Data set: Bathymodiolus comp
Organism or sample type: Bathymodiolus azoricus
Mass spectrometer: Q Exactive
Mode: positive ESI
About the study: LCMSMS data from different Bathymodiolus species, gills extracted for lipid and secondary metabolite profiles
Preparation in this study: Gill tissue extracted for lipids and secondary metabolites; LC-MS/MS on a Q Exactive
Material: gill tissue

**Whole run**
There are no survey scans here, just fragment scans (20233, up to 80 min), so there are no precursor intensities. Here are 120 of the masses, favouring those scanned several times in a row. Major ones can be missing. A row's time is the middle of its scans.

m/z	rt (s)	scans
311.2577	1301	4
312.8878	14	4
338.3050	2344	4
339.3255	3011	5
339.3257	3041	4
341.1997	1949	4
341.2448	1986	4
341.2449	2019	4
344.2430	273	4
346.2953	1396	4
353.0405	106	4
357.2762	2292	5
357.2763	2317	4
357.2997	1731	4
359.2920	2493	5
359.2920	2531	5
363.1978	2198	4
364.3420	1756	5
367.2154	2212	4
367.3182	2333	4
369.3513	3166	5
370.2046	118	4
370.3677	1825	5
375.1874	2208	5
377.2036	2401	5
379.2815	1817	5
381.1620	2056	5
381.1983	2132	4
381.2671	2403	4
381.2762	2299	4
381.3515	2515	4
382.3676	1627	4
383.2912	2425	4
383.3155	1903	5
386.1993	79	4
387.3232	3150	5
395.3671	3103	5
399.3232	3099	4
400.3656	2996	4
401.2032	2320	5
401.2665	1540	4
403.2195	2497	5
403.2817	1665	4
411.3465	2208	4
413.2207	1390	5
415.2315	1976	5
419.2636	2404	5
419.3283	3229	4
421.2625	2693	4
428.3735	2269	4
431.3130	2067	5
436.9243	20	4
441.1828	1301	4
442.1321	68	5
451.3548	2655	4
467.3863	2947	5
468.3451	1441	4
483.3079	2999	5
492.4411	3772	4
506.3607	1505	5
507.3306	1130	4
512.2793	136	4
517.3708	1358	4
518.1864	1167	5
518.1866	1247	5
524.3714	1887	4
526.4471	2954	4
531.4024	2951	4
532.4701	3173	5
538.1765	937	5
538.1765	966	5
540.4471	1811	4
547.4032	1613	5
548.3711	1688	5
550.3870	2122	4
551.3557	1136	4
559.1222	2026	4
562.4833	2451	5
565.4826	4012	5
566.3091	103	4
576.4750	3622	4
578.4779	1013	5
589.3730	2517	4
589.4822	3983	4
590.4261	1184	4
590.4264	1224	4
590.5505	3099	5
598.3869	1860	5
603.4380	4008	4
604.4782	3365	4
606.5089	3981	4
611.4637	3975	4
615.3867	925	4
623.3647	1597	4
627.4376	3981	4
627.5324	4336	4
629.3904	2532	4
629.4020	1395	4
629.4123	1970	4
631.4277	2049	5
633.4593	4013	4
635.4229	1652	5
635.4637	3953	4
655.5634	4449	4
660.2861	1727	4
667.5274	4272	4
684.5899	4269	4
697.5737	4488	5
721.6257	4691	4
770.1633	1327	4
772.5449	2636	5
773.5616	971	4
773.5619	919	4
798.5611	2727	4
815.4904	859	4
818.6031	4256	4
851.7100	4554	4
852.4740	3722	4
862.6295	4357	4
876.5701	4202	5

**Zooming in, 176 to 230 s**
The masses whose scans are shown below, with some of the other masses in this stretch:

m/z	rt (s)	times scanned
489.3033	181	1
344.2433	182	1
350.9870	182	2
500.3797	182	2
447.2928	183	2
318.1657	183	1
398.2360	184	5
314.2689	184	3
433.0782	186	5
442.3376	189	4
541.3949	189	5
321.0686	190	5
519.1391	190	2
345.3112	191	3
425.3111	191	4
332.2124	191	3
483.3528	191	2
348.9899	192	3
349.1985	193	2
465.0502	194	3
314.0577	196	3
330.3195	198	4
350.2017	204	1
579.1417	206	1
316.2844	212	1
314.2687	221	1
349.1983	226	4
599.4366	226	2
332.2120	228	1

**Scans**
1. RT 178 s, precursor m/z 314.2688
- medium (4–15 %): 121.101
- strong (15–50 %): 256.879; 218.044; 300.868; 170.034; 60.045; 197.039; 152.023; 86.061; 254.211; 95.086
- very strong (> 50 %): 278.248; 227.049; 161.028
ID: Likely formula C18H35NO3 ([M+H]+, ion C18H36NO3+). Some main peaks are unassigned, so the spectrum may be mixed.

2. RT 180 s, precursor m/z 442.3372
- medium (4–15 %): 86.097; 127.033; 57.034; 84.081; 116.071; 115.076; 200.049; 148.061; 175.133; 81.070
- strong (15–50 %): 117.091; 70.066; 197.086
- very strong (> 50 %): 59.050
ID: Likely PPG (7), CC(O)COC(C)COC(C)COC(C)COC(C)COC(C)COC(C)CO (C21H44O8, [M+NH4]+). Confidence 0.86.
Fragment ions:
57.034 = C3H5O+
59.050 = C3H7O+
81.070 = C6H9+
115.076 = C6H11O2+
117.091 = C6H13O2+
175.133 = C9H19O3+
Candidates for C21H44O8 [M+NH4]+, with the chance of each:
86% PPG (7), CC(O)COC(C)COC(C)COC(C)COC(C)COC(C)COC(C)CO
14% something else

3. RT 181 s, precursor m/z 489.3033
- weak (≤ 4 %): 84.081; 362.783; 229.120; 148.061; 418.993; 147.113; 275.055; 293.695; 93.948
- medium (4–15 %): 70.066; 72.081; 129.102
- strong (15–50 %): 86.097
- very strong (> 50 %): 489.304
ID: Formula candidates: C21H41N6O7+, score 0.09. By mass alone: 147.113 C6H15N2O2+, 129.102 C6H13N2O+, 86.097 C5H12N+, 84.081 C5H10N+, 72.081 C4H10N+, 70.066 C4H8N+.

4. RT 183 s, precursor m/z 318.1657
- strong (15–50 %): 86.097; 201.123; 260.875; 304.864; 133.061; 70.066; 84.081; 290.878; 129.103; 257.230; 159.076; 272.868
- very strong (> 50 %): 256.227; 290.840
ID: Likely formula C13H23N3O6 ([M+H]+, ion C13H24N3O6+). Some main peaks are unassigned, so the spectrum may be mixed.

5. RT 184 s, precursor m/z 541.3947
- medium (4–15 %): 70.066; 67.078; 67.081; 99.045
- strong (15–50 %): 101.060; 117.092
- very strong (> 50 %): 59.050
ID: By mass alone: 117.092 C6H13O2+, 101.060 C5H9O2+, 70.066 C4H8N+.

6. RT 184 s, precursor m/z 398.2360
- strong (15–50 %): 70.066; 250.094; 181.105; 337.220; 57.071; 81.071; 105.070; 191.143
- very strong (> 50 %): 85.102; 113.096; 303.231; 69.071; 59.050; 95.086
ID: By mass alone: 113.096 C7H13O+, 105.070 C8H9+, 95.086 C7H11+, 85.102 C6H13+, 81.071 C6H9+, 70.066 C4H8N+, 69.071 C5H9+, 59.050 C3H7O+, 57.071 C4H9+.

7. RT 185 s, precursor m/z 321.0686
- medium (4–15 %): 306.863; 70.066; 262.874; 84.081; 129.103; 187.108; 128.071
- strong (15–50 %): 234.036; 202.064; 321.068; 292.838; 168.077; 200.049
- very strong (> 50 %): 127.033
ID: Likely formula C10H16N4O4S2 ([M+H]+, ion C10H17N4O4S2+). Confidence 0.87.
Fragment ions:
70.066 = C4H8N+
84.081 = C5H10N+
127.033 = C5H7N2S+
128.071 = C6H10NO2+
129.103 = C6H13N2O+
168.077 = C7H10N3O2+
187.108 = C8H15N2O3+
200.049 = C7H10N3O2S+
202.064 = C7H12N3O2S+
234.036 = C7H12N3O2S2+ (C3H5NO2 lost)
321.068 = C10H17N4O4S2+ precursor
Candidates for C10H16N4O4S2 [M+H]+, with the chance of each:
21% Cn1cnc(SSCC(N)C(=O)O)c1CC(N)C(=O)O (in silico)
79% something else

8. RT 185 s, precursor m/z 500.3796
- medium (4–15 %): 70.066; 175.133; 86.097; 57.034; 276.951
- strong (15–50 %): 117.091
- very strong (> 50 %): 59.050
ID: [M+NH4]+ of C24H50O9; best candidate, uncertain: PPG (8), CC(O)COC(C)COC(C)COC(C)COC(C)COC(C)COC(C)COC(C)CO. Confidence 0.70. Likely class: Organooxygen compounds.
Fragment ions:
57.034 = C3H5O+
59.050 = C3H7O+
117.091 = C6H13O2+
175.133 = C9H19O3+
Candidates for C24H50O9 [M+NH4]+, with the chance of each:
70% PPG (8), CC(O)COC(C)COC(C)COC(C)COC(C)COC(C)COC(C)COC(C)CO
6% CC(O)COC(C)COC(C)COC(C)COCC(C)OCC(C)OCC(C)OCC(C)O
24% something else

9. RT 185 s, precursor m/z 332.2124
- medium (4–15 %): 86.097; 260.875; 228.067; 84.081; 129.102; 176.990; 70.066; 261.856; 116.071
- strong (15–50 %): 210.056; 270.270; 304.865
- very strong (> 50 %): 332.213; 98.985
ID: By mass alone: 129.102 C6H13N2O+, 116.071 C5H10NO2+, 86.097 C5H12N+, 84.081 C5H10N+, 70.066 C4H8N+.

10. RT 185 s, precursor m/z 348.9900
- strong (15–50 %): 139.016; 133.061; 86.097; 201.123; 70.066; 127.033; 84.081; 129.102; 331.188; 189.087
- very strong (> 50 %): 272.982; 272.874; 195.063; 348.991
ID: By mass alone: 129.102 C6H13N2O+, 86.097 C5H12N+, 84.081 C5H10N+, 70.066 C4H8N+.

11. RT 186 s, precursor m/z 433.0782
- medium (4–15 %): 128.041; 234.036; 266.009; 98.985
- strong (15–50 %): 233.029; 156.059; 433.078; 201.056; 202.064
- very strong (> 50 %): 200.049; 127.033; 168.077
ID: Likely formula C14H20N6O4S3 ([M+H]+, ion C14H21N6O4S3+). Confidence 0.88.
Fragment ions:
127.033 = C5H7N2S+
156.059 = C6H10N3S+
168.077 = C7H10N3O2+
200.049 = C7H10N3O2S+
202.064 = C7H12N3O2S+
234.036 = C7H12N3O2S2+
266.009 = C7H12N3O2S3+
433.078 = C14H21N6O4S3+ precursor
Candidates for C14H20N6O4S3 [M+H]+, with the chance of each:
19% Cn1cnc(SSSc2ncn(C)c2CC(N)C(=O)O)c1CC(N)C(=O)O (in silico)
81% something else

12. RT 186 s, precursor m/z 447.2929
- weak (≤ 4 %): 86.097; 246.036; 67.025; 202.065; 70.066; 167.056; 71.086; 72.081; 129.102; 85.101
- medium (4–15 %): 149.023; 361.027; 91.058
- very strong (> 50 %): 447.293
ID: By mass alone: 129.102 C6H13N2O+, 86.097 C5H12N+, 85.101 C6H13+, 72.081 C4H10N+, 71.086 C5H11+, 70.066 C4H8N+.

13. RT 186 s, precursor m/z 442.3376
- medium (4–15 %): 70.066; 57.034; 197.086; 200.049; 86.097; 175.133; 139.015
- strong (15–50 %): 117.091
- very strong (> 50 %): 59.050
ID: Likely PPG (7), CC(O)COC(C)COC(C)COC(C)COC(C)COC(C)COC(C)CO (C21H44O8, [M+NH4]+). Confidence 0.74.
Fragment ions:
57.034 = C3H5O+
59.050 = C3H7O+
117.091 = C6H13O2+
175.133 = C9H19O3+
Candidates for C21H44O8 [M+NH4]+, with the chance of each:
74% PPG (7), CC(O)COC(C)COC(C)COC(C)COC(C)COC(C)COC(C)CO
26% something else

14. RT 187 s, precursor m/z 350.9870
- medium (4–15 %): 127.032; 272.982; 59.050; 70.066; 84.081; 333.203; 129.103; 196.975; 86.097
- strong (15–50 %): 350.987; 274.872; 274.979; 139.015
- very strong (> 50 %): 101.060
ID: By mass alone: 129.103 C6H13N2O+, 101.060 C5H9O2+, 86.097 C5H12N+, 84.081 C5H10N+, 70.066 C4H8N+.

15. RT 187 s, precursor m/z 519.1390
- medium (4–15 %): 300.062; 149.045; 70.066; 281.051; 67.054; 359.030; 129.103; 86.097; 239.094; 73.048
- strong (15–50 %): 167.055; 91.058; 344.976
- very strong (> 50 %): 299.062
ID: By mass alone: 149.045 C5H9O5+, 129.103 C6H13N2O+, 86.097 C5H12N+, 70.066 C4H8N+, 67.054 C5H7+.

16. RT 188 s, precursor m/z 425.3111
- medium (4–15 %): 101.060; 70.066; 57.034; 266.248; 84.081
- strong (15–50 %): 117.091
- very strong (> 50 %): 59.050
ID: Likely PPG (7), CC(O)COC(C)COC(C)COC(C)COC(C)COC(C)COC(C)CO (C21H44O8, [M+H]+). Confidence 0.72. Likely class: Organooxygen compounds.
Fragment ions:
57.034 = C3H5O+
59.050 = C3H7O+
101.060 = C5H9O2+
117.091 = C6H13O2+
Candidates for C21H44O8 [M+H]+, with the chance of each:
72% PPG (7), CC(O)COC(C)COC(C)COC(C)COC(C)COC(C)COC(C)CO
28% something else

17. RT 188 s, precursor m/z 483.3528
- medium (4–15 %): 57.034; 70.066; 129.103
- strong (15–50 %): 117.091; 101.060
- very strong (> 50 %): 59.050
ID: [M+H]+ of C24H50O9; best candidate, uncertain: PPG (8), CC(O)COC(C)COC(C)COC(C)COC(C)COC(C)COC(C)COC(C)CO. Confidence 0.58. Likely class: Organooxygen compounds.
Fragment ions:
57.034 = C3H5O+
59.050 = C3H7O+
101.060 = C5H9O2+
117.091 = C6H13O2+
Candidates for C24H50O9 [M+H]+, with the chance of each:
58% PPG (8), CC(O)COC(C)COC(C)COC(C)COC(C)COC(C)COC(C)COC(C)CO
42% something else

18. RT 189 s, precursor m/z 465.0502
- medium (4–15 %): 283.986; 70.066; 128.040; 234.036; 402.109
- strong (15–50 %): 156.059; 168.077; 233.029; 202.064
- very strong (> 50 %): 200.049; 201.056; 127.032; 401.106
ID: By mass alone: 168.077 C7H10N3O2+, 70.066 C4H8N+.

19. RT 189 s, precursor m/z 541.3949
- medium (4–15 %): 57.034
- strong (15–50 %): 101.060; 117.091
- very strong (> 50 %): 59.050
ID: Likely PPG (9), CC(O)COC(C)COC(C)COC(C)COC(C)COC(C)COC(C)COC(C)COC(C)CO (C27H56O10, [M+H]+). Confidence 0.71.
Fragment ions:
57.034 = C3H5O+
59.050 = C3H7O+
101.060 = C5H9O2+
117.091 = C6H13O2+
Candidates for C27H56O10 [M+H]+, with the chance of each:
71% PPG (9), CC(O)COC(C)COC(C)COC(C)COC(C)COC(C)COC(C)COC(C)COC(C)CO
29% something else

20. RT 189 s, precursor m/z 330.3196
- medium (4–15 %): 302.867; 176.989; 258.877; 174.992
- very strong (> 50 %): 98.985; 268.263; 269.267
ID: Best ion formula, uncertain: C19H41N2O2+. What was isolated is the M+1 isotope of that ion.

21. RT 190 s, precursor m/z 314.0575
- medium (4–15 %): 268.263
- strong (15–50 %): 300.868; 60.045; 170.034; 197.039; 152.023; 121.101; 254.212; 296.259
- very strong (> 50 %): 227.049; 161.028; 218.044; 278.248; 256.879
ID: By mass alone: 60.045 C2H6NO+.

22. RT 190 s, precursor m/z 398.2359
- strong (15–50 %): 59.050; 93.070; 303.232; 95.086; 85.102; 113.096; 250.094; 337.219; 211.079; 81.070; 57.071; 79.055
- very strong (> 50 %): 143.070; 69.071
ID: By mass alone: 113.096 C7H13O+, 95.086 C7H11+, 93.070 C7H9+, 85.102 C6H13+, 81.070 C6H9+, 79.055 C6H7+, 69.071 C5H9+, 57.071 C4H9+.

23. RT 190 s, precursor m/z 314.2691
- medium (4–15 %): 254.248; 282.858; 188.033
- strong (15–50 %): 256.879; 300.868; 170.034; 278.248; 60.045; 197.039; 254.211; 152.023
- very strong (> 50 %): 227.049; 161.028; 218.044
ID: Likely formula C18H35NO3 ([M+H]+, ion C18H36NO3+). Some main peaks are unassigned, so the spectrum may be mixed.

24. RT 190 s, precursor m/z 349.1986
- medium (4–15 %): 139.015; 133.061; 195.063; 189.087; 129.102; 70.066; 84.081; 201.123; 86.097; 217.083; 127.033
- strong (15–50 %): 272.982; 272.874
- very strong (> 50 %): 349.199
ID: By mass alone: 129.102 C6H13N2O+, 86.097 C5H12N+, 84.081 C5H10N+, 70.066 C4H8N+.

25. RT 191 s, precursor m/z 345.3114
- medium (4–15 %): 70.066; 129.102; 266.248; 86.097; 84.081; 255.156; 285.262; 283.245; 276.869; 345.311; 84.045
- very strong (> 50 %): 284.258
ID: Best ion formula, uncertain: C19H41N2O3+. Confidence 0.77.
Fragment ions:
70.066 = C4H8N+
84.045 = C4H6NO+
84.081 = C5H10N+
86.097 = C5H12N+
129.102 = C6H13N2O+
266.248 = C17H32NO+
284.258 = C17H34NO2+ (C2H7NO lost)
345.311 = C19H41N2O3+ precursor

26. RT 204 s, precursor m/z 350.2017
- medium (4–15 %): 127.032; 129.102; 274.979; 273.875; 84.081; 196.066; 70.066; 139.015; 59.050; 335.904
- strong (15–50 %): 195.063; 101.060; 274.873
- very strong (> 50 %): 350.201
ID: By mass alone: 129.102 C6H13N2O+, 101.060 C5H9O2+, 84.081 C5H10N+, 70.066 C4H8N+, 59.050 C3H7O+.

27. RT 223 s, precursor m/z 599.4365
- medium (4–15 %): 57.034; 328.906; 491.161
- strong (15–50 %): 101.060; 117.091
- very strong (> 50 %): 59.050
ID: Tentatively CC(O)COC(C)COC(C)COC(C)COC(C)COCC(C)OCC(C)OCC(C)OCC(C)OCC(C)O or a related isomer (C30H62O11, [M+H]+). Confidence 0.52. Likely class: Organooxygen compounds.
Fragment ions:
57.034 = C3H5O+
59.050 = C3H7O+
101.060 = C5H9O2+
117.091 = C6H13O2+

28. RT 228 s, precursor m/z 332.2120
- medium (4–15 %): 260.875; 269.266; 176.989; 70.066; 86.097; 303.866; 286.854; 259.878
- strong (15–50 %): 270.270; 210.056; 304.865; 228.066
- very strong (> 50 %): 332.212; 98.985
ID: By mass alone: 86.097 C5H12N+, 70.066 C4H8N+.

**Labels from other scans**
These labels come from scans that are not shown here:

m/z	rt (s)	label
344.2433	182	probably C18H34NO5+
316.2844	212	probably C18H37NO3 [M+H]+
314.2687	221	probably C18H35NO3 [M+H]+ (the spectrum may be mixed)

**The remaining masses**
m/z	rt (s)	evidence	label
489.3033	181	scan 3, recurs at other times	not assigned (perhaps background, or a peak's tail)
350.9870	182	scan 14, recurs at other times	not assigned (perhaps background, or a peak's tail)
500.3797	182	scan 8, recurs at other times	tentatively PPG (8), C24H50O9 [M+NH4]+, usually a lab contaminant (perhaps background, or a peak's tail)
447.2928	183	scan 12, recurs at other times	not assigned (perhaps background, or a peak's tail)
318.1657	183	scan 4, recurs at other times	probably C13H23N3O6 [M+H]+ (the spectrum may be mixed) (perhaps background, or a peak's tail)
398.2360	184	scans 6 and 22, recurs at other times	not assigned (perhaps background, or a peak's tail)
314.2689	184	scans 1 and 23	probably C18H35NO3 [M+H]+ (the spectrum may be mixed)
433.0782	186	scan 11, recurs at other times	probably C14H20N6O4S3 [M+H]+ (perhaps background, or a peak's tail)
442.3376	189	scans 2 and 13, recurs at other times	likely PPG (7), C21H44O8 [M+NH4]+, usually a lab contaminant (perhaps background, or a peak's tail)
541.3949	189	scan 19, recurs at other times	likely PPG (9), C27H56O10 [M+H]+, usually a lab contaminant (perhaps background, or a peak's tail)
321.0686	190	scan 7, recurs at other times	probably C10H16N4O4S2 [M+H]+ (perhaps background, or a peak's tail)
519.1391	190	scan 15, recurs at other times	not assigned (perhaps background, or a peak's tail)
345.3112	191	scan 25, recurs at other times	tentatively C19H41N2O3+ (perhaps background, or a peak's tail)
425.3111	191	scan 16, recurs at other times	likely PPG (7), C21H44O8 [M+H]+, usually a lab contaminant (perhaps background, or a peak's tail)
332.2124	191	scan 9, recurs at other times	not assigned (perhaps background, or a peak's tail)
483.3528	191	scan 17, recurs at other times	tentatively PPG (8), C24H50O9 [M+H]+, usually a lab contaminant (perhaps background, or a peak's tail)
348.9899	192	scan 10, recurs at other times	not assigned (perhaps background, or a peak's tail)
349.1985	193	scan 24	not assigned
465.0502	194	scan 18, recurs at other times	not assigned (perhaps background, or a peak's tail)
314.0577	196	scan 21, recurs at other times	not assigned (perhaps background, or a peak's tail)
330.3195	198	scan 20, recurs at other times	perhaps an isotope peak of C19H41N2O2+ (perhaps background, or a peak's tail)
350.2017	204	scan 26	not assigned
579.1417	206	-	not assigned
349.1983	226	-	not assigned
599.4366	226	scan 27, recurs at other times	tentatively CC(O)COC(C)COC(C)COC(C)COC(C)COCC(C)OCC(C)OCC(C)OCC(C)OCC(C)O or an isomer, C30H62O11 [M+H]+, usually a lab contaminant (perhaps background, or a peak's tail)
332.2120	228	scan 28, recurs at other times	not assigned (perhaps background, or a peak's tail)